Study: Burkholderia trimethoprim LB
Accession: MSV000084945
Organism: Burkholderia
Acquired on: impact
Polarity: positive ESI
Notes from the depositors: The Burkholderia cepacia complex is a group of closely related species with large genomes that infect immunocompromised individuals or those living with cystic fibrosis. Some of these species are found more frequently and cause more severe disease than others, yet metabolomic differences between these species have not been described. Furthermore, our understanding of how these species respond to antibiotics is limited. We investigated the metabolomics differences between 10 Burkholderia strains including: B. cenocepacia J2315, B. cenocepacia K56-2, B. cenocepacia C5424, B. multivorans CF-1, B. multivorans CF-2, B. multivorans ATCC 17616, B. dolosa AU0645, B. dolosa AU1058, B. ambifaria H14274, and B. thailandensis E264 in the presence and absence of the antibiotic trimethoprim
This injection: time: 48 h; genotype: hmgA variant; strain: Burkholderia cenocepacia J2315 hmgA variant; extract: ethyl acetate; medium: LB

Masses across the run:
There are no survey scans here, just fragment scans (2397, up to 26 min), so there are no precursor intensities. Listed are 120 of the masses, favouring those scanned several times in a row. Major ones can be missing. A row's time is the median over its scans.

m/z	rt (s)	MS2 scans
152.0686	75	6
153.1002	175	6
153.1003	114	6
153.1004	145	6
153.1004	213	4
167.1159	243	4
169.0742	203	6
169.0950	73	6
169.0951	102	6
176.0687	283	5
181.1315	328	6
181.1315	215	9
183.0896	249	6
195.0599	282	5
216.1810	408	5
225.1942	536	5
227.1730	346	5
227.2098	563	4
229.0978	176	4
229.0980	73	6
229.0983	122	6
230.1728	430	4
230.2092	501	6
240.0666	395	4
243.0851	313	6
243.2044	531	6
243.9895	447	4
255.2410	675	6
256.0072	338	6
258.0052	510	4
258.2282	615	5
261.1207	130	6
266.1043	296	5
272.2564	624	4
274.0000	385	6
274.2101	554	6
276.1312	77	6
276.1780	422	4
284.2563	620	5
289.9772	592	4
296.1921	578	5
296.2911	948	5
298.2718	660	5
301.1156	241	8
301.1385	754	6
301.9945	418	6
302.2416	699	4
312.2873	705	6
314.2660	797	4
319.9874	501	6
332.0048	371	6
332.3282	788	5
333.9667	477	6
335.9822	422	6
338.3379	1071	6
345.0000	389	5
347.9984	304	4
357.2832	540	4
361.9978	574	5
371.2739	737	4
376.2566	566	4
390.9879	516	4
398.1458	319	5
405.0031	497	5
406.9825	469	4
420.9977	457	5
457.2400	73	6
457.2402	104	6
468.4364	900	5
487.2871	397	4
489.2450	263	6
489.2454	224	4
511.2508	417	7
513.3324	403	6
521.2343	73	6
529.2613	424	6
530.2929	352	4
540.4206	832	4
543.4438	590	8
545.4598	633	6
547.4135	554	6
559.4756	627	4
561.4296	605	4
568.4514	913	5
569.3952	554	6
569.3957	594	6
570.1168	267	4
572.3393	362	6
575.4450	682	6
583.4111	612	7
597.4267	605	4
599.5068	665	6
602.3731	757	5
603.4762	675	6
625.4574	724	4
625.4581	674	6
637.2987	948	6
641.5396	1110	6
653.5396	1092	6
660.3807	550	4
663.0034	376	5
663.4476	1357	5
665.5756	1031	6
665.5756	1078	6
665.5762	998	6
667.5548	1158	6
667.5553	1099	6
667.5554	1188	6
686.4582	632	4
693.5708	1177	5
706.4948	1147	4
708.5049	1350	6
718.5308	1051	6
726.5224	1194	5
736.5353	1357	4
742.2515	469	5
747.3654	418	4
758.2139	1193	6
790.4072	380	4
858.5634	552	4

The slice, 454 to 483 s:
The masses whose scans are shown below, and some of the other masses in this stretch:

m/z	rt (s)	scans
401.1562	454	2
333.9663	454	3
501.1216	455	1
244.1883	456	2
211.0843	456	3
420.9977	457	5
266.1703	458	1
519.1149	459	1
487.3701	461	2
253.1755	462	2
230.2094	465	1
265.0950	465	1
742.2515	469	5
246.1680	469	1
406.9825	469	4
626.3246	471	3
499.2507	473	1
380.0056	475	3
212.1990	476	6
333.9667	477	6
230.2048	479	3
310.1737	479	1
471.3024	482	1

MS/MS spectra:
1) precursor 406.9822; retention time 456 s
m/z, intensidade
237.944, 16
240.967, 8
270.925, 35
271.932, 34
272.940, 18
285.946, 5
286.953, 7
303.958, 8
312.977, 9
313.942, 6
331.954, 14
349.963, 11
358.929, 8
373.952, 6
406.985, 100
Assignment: Likely inorganic or metal-containing ion.

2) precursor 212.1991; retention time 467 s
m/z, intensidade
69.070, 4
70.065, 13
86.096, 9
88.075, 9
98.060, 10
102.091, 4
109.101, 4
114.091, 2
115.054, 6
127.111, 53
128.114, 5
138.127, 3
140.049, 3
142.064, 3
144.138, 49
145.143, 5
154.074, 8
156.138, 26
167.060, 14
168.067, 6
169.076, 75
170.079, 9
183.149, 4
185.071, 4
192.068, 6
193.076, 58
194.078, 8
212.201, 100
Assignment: The ion is C13H26NO+.

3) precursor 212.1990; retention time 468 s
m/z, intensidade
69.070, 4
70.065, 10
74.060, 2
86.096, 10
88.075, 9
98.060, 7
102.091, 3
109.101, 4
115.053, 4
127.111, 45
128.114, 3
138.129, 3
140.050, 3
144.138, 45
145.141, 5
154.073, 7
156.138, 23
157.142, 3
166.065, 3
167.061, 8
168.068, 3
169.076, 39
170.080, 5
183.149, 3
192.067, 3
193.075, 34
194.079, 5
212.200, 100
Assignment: Best ion formula, uncertain: C13H26NO+.
Structure candidates for C13H25NO [M+H]+, most likely first: C=CCCCNC(=O)CCCCCCC (in silico), p=12%; something else, p=88%
Peak assignments: 69.070 C5H9+; 70.065 C4H8N+; 74.060 C3H8NO+; 86.096 C5H12N+; 88.075 C4H10NO+; 98.060 C5H8NO+; 102.091 C5H12NO+; 109.101 C8H13+; 127.111 C8H15O+ (C5H11N lost); 144.138 C8H18NO+ (C5H8 lost); 156.138 C9H18NO+ (C4H8 lost); 212.200 C13H26NO+ precursor

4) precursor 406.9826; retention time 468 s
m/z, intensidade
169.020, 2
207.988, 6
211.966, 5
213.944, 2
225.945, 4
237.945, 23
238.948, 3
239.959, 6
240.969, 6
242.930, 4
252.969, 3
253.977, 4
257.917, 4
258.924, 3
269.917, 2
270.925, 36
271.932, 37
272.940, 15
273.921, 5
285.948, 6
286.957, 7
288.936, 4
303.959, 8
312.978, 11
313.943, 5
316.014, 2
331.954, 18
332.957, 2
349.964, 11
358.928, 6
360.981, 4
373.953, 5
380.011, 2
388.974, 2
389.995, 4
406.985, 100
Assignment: Likely inorganic or metal-containing ion.

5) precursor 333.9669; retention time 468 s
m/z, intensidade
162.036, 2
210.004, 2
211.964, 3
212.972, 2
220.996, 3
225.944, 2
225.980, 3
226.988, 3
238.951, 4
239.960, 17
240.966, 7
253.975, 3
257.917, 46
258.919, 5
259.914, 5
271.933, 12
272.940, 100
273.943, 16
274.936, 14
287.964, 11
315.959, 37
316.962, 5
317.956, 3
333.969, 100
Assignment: Likely inorganic or metal-containing ion.

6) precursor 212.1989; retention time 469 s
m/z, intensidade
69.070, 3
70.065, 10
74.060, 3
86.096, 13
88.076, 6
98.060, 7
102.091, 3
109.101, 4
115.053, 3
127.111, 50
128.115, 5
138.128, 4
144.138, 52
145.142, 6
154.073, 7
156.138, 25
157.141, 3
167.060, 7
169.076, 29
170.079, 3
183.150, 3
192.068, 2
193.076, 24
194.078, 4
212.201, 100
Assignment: Best ion formula, uncertain: C13H26NO+.
Structure candidates for C13H25NO [M+H]+, most likely first: C=CCCCNC(=O)CCCCCCC (in silico), p=12%; something else, p=88%
Peak assignments: 69.070 C5H9+; 70.065 C4H8N+; 74.060 C3H8NO+; 86.096 C5H12N+; 88.076 C4H10NO+; 98.060 C5H8NO+; 102.091 C5H12NO+; 109.101 C8H13+; 127.111 C8H15O+ (C5H11N lost); 138.128 C9H16N+ (C4H10O lost); 144.138 C8H18NO+ (C5H8 lost); 156.138 C9H18NO+ (C4H8 lost); 212.201 C13H26NO+ precursor

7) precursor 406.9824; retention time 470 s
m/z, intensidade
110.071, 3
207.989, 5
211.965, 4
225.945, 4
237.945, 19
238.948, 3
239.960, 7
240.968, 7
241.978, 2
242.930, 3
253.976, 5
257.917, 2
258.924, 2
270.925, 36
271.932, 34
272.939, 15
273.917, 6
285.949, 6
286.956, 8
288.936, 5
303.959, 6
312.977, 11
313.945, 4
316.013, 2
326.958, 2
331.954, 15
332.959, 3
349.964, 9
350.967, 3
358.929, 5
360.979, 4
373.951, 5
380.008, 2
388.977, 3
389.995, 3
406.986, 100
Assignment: Likely inorganic or metal-containing ion.

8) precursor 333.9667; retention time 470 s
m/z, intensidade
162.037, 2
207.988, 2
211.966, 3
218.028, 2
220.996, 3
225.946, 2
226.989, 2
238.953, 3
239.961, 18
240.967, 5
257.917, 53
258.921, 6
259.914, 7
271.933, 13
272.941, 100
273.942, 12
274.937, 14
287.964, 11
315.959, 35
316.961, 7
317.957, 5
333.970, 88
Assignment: Likely inorganic or metal-containing ion.

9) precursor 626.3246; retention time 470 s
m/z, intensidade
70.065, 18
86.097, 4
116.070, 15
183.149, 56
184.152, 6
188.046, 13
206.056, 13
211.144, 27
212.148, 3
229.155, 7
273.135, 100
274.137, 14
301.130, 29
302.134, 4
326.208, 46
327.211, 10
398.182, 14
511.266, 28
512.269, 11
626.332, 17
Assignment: Ion C31H44N7O7+, likely [M+H]+ of C31H43N7O7; structure open.
Peak assignments: 70.065 C4H8N+; 116.070 C5H10NO2+; 183.149 C10H19N2O+; 188.046 C9H6N3O2+; 206.056 C9H8N3O3+; 211.144 C11H19N2O2+; 229.155 C11H21N2O3+; 273.135 C14H17N4O2+; 301.130 C15H17N4O3+; 398.182 C20H24N5O4+; 626.332 C31H44N7O7+ precursor

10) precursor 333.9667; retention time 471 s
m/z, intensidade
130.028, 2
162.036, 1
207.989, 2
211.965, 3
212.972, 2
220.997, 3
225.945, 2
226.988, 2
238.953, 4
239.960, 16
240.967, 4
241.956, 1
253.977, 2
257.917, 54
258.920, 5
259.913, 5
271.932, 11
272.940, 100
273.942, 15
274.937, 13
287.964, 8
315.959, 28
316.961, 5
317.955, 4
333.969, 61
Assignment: Likely inorganic or metal-containing ion.

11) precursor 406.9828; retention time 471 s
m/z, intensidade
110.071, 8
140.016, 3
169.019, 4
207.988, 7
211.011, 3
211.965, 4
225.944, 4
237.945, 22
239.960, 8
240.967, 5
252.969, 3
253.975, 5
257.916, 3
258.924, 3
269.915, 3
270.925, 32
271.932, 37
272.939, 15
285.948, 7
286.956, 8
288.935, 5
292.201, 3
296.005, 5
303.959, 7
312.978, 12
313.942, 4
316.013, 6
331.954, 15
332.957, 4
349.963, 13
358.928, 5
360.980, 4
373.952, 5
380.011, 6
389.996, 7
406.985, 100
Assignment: Likely inorganic or metal-containing ion.

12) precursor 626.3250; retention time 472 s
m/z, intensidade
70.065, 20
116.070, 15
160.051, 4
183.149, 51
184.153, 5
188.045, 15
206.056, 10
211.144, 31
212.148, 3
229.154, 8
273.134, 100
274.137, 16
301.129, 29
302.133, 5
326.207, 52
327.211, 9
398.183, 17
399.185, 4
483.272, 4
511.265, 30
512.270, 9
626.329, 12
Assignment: Ion C31H44N7O7+, likely [M+H]+ of C31H43N7O7; structure open.
Peak assignments: 70.065 C4H8N+; 116.070 C5H10NO2+; 183.149 C10H19N2O+; 188.045 C9H6N3O2+; 206.056 C9H8N3O3+; 211.144 C11H19N2O2+; 229.154 C11H21N2O3+; 398.183 C20H24N5O4+; 511.265 C26H35N6O5+; 626.329 C31H44N7O7+ precursor

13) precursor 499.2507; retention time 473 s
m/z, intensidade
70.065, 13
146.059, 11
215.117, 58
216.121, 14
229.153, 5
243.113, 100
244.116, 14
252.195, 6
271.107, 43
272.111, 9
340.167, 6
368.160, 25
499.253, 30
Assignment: Ion C26H35N4O6+, likely [M+H]+ of C26H34N4O6; structure open.
Peak assignments: 70.065 C4H8N+; 146.059 C7H6N4+•; 215.117 C13H15N2O+; 229.153 C11H21N2O3+; 243.113 C14H15N2O2+; 252.195 C15H26NO2+; 271.107 C15H15N2O3+; 368.160 C20H22N3O4+; 499.253 C26H35N4O6+ precursor

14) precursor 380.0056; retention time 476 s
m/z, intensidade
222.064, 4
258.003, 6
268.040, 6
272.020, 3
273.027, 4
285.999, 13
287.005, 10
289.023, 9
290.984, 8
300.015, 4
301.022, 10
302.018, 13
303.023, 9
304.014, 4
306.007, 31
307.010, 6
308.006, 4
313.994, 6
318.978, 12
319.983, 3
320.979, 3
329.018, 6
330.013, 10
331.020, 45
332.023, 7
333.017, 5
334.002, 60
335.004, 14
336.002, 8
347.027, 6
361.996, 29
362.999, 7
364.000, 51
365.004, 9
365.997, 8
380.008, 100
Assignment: Neutral losses: H2O to 361.996, CH2O2 to 334.002, C2H2O3 to 306.007.

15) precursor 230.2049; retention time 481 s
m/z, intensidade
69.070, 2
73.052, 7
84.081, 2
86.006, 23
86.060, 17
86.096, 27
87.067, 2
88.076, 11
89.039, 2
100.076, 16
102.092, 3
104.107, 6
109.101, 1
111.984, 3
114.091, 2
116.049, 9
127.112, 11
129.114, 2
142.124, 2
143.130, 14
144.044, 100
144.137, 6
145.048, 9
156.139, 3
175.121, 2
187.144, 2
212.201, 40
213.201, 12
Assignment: No annotation.

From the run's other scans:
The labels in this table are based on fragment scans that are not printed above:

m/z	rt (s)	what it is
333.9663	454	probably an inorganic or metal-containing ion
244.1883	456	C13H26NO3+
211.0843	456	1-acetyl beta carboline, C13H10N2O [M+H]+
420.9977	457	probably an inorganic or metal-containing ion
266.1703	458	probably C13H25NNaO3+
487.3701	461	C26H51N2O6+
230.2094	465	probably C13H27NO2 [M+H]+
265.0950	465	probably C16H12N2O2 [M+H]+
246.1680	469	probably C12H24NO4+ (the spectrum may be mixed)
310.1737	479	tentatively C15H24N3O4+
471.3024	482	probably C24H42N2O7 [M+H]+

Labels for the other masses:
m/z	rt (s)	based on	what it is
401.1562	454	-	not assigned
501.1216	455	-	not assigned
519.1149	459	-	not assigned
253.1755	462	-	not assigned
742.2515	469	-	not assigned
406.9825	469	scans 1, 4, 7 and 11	probably an inorganic or metal-containing ion
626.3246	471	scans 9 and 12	probably C31H43N7O7 [M+H]+
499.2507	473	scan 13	probably C26H34N4O6 [M+H]+
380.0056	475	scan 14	not assigned
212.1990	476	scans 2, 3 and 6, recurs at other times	probably C13H26NO+ (perhaps background, or a peak's tail)
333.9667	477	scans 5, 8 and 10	probably an inorganic or metal-containing ion
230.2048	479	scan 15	not assigned